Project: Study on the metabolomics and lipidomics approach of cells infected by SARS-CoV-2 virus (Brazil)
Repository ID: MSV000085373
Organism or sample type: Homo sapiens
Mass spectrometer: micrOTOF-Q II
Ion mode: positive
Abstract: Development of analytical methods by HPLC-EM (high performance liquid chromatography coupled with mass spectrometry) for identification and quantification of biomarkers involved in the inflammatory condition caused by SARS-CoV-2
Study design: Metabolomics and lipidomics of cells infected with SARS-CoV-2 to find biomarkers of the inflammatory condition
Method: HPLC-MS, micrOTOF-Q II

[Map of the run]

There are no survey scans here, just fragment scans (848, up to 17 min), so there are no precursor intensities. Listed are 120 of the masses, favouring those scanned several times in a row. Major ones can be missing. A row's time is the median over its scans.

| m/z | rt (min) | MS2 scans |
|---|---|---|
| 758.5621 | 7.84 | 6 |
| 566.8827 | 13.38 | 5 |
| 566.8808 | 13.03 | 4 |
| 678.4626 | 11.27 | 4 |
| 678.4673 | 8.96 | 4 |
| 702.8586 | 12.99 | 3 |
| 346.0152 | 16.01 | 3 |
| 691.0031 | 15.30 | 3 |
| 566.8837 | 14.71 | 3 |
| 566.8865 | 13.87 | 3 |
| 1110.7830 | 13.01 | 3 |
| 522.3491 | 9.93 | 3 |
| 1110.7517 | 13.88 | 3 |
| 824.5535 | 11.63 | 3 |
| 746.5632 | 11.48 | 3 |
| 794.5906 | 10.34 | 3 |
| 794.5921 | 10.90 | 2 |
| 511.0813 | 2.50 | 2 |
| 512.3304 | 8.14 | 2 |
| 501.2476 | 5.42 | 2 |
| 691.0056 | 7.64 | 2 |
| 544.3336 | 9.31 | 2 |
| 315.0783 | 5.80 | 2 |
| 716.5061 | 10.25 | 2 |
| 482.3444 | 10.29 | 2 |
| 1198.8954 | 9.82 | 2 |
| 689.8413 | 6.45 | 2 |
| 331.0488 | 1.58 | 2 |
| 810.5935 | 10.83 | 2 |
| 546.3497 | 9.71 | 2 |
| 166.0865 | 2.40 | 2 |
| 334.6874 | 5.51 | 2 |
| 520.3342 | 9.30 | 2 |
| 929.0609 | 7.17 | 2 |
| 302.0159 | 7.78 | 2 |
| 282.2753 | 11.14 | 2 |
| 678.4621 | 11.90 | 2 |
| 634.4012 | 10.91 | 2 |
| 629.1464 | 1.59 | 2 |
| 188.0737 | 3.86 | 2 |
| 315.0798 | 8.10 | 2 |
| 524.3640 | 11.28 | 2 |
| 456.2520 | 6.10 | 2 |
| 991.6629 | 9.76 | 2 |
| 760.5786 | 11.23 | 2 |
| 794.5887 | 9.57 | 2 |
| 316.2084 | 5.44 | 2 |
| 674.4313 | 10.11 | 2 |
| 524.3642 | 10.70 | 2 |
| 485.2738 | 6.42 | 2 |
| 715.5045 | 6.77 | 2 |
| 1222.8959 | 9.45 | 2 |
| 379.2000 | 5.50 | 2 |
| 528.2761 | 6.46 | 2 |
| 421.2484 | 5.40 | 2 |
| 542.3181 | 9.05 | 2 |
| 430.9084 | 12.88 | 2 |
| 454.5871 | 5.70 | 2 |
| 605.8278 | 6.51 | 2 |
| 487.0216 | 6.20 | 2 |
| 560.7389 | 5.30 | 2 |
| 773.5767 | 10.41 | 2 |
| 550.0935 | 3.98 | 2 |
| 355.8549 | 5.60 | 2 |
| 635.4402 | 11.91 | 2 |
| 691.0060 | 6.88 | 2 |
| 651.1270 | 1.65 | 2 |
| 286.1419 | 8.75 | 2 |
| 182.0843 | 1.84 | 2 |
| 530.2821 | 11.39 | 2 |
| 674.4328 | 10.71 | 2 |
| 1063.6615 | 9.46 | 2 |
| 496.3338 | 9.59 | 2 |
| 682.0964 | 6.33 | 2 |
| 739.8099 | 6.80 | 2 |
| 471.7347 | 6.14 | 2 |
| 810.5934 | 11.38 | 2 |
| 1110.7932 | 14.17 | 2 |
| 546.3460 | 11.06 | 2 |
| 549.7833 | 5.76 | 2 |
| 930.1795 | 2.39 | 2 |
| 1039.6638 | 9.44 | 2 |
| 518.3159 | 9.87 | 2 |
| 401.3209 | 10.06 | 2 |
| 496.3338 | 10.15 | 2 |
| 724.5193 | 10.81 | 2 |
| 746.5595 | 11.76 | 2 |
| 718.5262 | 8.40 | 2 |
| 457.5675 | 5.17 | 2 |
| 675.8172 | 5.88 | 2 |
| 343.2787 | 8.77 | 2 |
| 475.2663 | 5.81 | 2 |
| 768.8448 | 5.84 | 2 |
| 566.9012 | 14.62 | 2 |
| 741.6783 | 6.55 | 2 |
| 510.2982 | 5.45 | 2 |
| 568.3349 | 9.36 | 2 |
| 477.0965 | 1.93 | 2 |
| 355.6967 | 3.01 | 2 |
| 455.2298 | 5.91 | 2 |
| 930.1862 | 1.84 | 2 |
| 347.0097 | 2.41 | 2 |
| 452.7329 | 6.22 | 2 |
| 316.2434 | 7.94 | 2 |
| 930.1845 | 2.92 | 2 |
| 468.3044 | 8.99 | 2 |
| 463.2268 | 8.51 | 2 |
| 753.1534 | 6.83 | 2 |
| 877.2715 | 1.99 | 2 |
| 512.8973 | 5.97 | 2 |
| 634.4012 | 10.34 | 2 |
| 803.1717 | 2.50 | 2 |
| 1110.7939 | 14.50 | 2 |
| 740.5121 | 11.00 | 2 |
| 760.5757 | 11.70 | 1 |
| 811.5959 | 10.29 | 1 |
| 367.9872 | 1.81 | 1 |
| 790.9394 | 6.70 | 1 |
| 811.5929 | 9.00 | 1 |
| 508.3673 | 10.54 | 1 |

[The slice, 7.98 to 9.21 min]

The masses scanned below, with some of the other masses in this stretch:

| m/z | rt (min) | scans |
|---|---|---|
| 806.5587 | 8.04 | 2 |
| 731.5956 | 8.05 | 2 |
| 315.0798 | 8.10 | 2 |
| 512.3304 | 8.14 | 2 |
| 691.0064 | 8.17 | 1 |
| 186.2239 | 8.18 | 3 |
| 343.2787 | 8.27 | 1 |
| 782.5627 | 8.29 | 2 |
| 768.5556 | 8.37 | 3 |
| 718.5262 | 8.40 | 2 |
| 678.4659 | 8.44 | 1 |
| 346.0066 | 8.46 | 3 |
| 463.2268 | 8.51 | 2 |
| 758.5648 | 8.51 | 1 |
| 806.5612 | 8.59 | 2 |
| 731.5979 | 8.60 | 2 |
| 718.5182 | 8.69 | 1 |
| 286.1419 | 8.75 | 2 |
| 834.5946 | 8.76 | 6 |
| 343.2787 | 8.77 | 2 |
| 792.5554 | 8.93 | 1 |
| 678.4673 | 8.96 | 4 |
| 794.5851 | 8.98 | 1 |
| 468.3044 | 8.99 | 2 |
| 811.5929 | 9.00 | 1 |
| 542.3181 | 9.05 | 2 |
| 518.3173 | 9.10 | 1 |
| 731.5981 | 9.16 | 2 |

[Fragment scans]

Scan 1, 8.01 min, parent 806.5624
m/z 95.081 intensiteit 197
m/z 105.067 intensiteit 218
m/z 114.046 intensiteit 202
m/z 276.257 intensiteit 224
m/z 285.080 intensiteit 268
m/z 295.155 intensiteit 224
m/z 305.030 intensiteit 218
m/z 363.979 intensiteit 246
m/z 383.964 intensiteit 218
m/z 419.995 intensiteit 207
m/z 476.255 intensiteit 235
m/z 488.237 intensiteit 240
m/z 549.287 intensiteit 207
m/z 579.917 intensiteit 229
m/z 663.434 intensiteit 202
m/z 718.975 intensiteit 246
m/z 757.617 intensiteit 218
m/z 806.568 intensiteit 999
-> Ion formula probably C46H81NO8P+. This scan alone may not settle the call.

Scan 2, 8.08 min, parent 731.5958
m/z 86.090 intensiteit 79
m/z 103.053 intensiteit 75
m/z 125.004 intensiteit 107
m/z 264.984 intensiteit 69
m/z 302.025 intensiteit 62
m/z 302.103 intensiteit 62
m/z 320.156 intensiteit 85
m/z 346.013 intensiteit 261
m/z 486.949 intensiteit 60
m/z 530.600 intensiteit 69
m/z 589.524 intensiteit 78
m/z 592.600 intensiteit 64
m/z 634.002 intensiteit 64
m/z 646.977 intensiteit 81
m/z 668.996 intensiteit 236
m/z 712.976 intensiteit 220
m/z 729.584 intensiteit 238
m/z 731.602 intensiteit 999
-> Ion formula probably C41H84N2O6P+. This scan alone may not settle the call.

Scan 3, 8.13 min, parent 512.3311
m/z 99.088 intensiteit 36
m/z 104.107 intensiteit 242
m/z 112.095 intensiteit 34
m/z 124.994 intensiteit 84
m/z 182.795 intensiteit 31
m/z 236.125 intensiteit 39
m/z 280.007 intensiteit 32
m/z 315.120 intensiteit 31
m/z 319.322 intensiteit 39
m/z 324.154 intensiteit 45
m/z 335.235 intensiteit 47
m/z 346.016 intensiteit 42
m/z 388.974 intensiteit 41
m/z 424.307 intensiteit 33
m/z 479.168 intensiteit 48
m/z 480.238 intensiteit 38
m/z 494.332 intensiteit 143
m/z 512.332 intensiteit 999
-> Ion formula probably C24H51NO8P+.

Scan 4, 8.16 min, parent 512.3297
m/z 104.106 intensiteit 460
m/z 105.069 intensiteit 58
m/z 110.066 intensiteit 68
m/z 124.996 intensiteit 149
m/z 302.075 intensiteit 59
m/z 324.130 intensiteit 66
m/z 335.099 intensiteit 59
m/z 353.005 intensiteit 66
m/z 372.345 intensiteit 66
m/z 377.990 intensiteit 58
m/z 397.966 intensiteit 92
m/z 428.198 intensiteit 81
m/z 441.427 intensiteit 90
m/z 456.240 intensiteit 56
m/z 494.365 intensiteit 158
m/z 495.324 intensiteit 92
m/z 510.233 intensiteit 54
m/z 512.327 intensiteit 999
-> Small ions: 105.069 C8H9+, 104.106 C5H14NO+. Possible markers: 104.106 (choline).

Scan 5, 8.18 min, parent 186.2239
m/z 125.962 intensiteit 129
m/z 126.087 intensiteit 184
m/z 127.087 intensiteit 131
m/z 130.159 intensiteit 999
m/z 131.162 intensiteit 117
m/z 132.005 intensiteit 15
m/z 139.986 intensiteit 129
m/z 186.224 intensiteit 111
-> Not annotated.

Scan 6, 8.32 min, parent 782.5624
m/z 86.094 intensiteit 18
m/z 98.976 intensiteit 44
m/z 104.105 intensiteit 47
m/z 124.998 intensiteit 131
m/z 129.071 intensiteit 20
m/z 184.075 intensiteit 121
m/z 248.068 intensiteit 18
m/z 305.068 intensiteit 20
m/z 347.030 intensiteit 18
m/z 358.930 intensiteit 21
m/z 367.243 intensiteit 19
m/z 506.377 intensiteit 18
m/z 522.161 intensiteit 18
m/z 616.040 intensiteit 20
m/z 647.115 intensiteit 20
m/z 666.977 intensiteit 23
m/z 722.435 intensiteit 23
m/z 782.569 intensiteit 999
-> Likely the lipid PC 36:4 (C44H80NO8P, [M+H]+).

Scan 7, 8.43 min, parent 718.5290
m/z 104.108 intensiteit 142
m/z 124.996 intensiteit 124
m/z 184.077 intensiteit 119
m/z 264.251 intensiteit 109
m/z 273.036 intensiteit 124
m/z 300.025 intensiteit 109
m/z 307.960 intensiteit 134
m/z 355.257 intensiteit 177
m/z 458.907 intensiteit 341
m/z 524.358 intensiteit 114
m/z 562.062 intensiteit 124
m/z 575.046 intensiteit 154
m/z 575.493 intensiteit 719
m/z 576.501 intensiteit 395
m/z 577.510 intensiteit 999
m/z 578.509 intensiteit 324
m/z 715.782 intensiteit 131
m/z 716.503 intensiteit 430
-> Ion formula probably C39H77NO8P+. (p = 0.58).
Peaks:
578.509 C36H68NO4+
355.257 C17H40O5P+

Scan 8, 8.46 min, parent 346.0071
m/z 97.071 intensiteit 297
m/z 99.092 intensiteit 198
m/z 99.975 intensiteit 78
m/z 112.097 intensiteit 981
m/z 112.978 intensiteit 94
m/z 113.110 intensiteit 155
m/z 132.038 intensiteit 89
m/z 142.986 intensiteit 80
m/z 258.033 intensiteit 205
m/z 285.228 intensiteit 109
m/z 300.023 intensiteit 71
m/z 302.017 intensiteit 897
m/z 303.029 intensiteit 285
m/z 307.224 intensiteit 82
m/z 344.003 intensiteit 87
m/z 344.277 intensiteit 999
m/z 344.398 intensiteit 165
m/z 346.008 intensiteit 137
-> Losses from the precursor: CO2 to 302.017. Small ions: 99.092 C5H11N2+.

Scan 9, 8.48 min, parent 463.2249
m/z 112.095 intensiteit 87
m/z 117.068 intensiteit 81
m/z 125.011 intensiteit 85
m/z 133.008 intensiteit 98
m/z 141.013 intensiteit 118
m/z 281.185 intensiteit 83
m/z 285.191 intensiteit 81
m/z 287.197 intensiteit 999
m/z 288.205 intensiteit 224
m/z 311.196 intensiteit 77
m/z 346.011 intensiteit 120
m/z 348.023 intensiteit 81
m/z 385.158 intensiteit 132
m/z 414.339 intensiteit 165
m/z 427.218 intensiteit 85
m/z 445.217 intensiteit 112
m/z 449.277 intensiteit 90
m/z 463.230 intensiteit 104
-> Losses from the precursor: H2O to 445.217, C6H8O6 to 287.197. Candidate ion formulas, none certain: C20H35N2O10+, score 0.21.

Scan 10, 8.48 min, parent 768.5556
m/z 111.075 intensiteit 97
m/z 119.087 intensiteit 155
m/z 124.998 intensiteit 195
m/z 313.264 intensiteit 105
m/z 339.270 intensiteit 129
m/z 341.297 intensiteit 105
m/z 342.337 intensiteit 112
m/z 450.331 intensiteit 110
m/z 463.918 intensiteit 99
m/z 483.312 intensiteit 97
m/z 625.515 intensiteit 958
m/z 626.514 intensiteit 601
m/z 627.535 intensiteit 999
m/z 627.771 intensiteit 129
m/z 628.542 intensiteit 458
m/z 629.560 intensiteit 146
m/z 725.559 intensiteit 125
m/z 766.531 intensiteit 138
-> Ion formula probably C43H78NO10+. (p = 0.58).
Peaks:
628.542 C41H72O4+•
627.535 C41H71O4+
626.514 C40H68NO4+
625.515 C41H69O4+
483.312 C23H47O10+
450.331 C27H46O5+•
342.337 C21H44NO2+

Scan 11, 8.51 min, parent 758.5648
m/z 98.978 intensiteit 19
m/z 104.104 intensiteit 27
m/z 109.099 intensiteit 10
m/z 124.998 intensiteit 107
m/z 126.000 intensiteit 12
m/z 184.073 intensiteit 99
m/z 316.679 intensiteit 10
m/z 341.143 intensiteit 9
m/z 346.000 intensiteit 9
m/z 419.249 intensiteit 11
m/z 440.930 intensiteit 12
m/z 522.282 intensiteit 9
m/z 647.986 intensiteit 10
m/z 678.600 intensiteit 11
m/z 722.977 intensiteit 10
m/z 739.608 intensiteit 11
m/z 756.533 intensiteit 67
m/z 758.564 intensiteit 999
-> Fragments are those of a phosphatidylcholine. Mass fits PC 34:2, C42H80NO8P, as [M+H]+.
Peaks:
758.564 C42H81NO8P+ (precursor)
678.600 C42H80NO5+ (HPO3 lost)
184.073 C5H15NO4P+
124.998 C2H6O4P+

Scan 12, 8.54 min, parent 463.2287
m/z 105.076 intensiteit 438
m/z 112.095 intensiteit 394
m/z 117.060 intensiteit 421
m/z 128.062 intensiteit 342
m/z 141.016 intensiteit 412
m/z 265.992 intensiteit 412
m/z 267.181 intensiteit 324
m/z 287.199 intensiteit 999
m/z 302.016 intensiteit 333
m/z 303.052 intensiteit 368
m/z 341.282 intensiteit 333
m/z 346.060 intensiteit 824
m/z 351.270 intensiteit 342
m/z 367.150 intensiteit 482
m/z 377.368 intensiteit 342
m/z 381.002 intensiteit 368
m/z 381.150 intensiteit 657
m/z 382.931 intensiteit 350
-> Ion formula probably C25H35O8+. Some main peaks are unassigned, so the spectrum may be mixed.

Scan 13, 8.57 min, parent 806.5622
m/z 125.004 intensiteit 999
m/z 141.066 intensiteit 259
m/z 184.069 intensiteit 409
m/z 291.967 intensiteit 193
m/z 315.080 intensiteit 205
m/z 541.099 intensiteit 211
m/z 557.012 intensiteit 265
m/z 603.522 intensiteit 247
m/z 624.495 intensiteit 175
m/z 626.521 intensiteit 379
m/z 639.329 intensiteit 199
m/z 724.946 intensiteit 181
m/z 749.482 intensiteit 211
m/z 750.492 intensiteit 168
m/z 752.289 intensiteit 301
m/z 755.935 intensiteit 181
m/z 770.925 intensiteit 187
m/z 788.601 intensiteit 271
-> Composition C46H81NO8P+; not identified further.

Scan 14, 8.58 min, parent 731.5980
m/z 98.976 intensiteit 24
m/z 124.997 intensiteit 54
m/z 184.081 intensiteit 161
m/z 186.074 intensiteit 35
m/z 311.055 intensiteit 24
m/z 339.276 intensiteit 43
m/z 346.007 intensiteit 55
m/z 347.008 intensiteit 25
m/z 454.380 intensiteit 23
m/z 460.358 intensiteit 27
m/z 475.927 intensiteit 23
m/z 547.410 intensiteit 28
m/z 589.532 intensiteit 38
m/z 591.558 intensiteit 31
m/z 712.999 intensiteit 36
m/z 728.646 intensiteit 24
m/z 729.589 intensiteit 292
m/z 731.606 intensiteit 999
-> Ion formula probably C41H84N2O6P+. This scan alone may not settle the call.

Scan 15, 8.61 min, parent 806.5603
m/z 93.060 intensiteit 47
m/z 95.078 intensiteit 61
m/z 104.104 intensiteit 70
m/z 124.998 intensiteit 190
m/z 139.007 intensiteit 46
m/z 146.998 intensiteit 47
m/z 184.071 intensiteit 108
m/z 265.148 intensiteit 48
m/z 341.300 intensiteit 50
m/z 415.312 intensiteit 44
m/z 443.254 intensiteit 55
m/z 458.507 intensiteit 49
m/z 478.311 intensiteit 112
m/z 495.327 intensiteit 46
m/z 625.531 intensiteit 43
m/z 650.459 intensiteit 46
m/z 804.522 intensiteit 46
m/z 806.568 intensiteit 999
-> phosphatidylcholine; PC 38:6; C46H80NO8P; [M+H]+.
Peaks:
806.568 C46H81NO8P+ (precursor)

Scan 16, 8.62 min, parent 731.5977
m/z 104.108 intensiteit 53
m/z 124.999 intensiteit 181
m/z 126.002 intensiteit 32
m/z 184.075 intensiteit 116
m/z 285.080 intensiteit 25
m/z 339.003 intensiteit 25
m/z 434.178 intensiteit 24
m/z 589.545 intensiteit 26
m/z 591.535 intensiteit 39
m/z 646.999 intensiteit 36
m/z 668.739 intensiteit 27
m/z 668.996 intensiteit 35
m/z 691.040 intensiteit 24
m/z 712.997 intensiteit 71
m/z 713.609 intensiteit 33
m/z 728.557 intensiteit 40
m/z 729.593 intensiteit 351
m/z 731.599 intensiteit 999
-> Ion formula probably C41H84N2O6P+.

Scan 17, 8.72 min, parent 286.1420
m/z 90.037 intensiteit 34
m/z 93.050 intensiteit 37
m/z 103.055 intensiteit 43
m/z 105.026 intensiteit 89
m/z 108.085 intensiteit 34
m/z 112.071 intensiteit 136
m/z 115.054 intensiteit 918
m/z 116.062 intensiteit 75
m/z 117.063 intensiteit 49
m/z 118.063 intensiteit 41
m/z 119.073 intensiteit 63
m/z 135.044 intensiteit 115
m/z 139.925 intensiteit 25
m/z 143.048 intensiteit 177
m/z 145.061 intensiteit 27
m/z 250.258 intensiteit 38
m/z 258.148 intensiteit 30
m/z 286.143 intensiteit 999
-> Composition C17H20NO3+; not identified further. (p = 1.00).
Peaks:
286.143 C17H20NO3+ (precursor)
143.048 C10H7O+
135.044 C8H7O2+
115.054 C9H7+
103.055 C8H7+

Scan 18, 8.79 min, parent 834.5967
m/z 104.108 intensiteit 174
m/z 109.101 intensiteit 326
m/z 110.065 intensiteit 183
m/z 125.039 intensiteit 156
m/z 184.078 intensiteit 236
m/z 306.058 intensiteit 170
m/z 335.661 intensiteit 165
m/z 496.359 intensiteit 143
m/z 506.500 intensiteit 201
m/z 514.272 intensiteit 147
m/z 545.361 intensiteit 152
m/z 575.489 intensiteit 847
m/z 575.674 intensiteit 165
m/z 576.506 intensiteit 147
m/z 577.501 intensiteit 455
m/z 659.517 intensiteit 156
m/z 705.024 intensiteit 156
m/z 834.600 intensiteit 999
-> Ion formula probably C48H85NO8P+.

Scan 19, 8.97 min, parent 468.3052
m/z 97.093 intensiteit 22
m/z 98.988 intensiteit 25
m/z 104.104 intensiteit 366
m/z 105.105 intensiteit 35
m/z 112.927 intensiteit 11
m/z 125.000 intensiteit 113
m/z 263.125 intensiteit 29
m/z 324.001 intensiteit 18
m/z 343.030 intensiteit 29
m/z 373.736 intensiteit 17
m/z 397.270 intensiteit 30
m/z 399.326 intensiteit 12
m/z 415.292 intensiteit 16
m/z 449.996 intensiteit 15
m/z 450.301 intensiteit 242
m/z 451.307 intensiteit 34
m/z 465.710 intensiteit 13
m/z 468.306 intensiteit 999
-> Composition C22H47NO7P+; not identified further. This scan alone may not settle the call.

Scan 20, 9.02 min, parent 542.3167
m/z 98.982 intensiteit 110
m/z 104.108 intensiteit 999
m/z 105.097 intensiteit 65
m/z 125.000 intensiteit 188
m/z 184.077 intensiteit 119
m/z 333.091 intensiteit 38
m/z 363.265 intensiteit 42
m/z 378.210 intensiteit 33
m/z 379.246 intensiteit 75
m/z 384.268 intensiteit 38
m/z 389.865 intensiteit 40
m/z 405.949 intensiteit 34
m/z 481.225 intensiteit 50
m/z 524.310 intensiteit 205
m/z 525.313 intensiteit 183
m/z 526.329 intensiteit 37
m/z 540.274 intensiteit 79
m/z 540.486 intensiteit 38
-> Ion formula probably C28H49NO7P+. This scan alone may not settle the call.

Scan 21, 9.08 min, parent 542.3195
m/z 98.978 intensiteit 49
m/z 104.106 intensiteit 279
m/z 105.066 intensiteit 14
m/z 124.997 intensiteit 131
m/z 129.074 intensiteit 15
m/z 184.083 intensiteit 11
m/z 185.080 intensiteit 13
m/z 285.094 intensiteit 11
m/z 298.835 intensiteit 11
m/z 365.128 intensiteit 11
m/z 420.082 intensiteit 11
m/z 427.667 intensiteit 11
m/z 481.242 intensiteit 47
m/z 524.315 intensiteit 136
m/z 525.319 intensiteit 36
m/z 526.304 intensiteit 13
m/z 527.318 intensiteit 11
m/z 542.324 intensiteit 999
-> A weak lead: LPC 20:5, C28H48NO7P, [M+H]+. (p = 0.58).
Peaks:
542.324 C28H49NO7P+ (precursor)
524.315 C28H47NO6P+ (H2O lost)
185.080 C9H13O4+
104.106 C5H14NO+

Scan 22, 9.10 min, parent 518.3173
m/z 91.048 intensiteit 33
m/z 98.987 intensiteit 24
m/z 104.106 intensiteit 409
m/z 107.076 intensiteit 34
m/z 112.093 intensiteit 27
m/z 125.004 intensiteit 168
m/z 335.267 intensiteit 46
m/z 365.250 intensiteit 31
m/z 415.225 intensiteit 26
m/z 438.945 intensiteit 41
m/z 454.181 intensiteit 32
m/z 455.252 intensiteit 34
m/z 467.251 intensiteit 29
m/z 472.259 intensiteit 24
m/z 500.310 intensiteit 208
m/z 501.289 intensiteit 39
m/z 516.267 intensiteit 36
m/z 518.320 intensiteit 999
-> A weak lead: LPC 16:0, C24H50NO7P, [M+Na]+. (p = 0.57).
Peaks:
518.320 C24H50NNaO7P+ (precursor)
500.310 C24H48NNaO6P+ (H2O lost)
104.106 C5H14NO+

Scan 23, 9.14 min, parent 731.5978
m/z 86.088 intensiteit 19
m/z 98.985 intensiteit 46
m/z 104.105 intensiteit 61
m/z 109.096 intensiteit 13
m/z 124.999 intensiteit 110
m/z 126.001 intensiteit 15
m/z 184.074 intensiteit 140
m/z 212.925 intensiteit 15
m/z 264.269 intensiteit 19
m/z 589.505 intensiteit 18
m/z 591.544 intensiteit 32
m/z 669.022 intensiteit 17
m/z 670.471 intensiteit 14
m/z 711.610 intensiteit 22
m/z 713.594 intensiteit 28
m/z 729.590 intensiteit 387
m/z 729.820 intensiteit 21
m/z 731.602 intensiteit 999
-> Ion formula probably C41H84N2O6P+.

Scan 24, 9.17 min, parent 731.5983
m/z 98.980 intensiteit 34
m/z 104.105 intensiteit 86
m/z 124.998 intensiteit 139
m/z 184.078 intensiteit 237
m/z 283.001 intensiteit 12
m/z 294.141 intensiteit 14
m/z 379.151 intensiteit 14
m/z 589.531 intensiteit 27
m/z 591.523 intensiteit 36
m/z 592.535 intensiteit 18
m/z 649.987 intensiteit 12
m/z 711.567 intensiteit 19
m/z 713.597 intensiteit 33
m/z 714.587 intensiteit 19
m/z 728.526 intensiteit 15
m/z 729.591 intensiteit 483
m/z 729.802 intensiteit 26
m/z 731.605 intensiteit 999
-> Ion formula probably C41H84N2O6P+.

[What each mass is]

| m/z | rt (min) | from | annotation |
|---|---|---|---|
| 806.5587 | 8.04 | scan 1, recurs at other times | tentatively C46H81NO8P+ (perhaps background, or a peak's tail) |
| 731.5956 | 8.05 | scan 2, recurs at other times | tentatively C41H84N2O6P+ (perhaps background, or a peak's tail) |
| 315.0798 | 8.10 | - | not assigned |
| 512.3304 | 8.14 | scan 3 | tentatively C24H51NO8P+ |
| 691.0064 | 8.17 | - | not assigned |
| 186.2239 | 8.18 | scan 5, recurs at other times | not assigned (perhaps background, or a peak's tail) |
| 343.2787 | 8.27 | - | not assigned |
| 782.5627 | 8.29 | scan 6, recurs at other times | likely PC 36:4, C44H80NO8P [M+H]+ (perhaps background, or a peak's tail) |
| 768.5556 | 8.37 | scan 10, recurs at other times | tentatively C43H78NO10+ (perhaps background, or a peak's tail) |
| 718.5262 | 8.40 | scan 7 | tentatively C39H77NO8P+ |
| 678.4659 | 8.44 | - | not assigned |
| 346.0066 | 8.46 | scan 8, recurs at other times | not assigned (perhaps background, or a peak's tail) |
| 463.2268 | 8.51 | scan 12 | tentatively C25H35O8+ (the spectrum may be mixed) |
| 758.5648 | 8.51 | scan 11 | PC 34:2, C42H80NO8P [M+H]+ |
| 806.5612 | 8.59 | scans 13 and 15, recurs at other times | PC 38:6, C46H80NO8P [M+H]+ (perhaps background, or a peak's tail) |
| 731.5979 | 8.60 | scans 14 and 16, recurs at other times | tentatively C41H84N2O6P+ (perhaps background, or a peak's tail) |
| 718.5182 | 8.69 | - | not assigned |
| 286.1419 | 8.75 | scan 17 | C17H20NO3+ |
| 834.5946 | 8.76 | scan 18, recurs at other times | tentatively C48H85NO8P+ (perhaps background, or a peak's tail) |
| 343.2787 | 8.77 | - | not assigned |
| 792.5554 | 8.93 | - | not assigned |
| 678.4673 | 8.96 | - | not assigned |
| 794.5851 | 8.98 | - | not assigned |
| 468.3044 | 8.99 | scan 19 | probably C22H47NO7P+ |
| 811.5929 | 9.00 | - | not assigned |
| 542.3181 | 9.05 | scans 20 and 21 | tentatively LPC 20:5, C28H48NO7P [M+H]+ |
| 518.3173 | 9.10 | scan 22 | tentatively LPC 16:0, C24H50NO7P [M+Na]+ |
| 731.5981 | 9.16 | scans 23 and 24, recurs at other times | tentatively C41H84N2O6P+ (perhaps background, or a peak's tail) |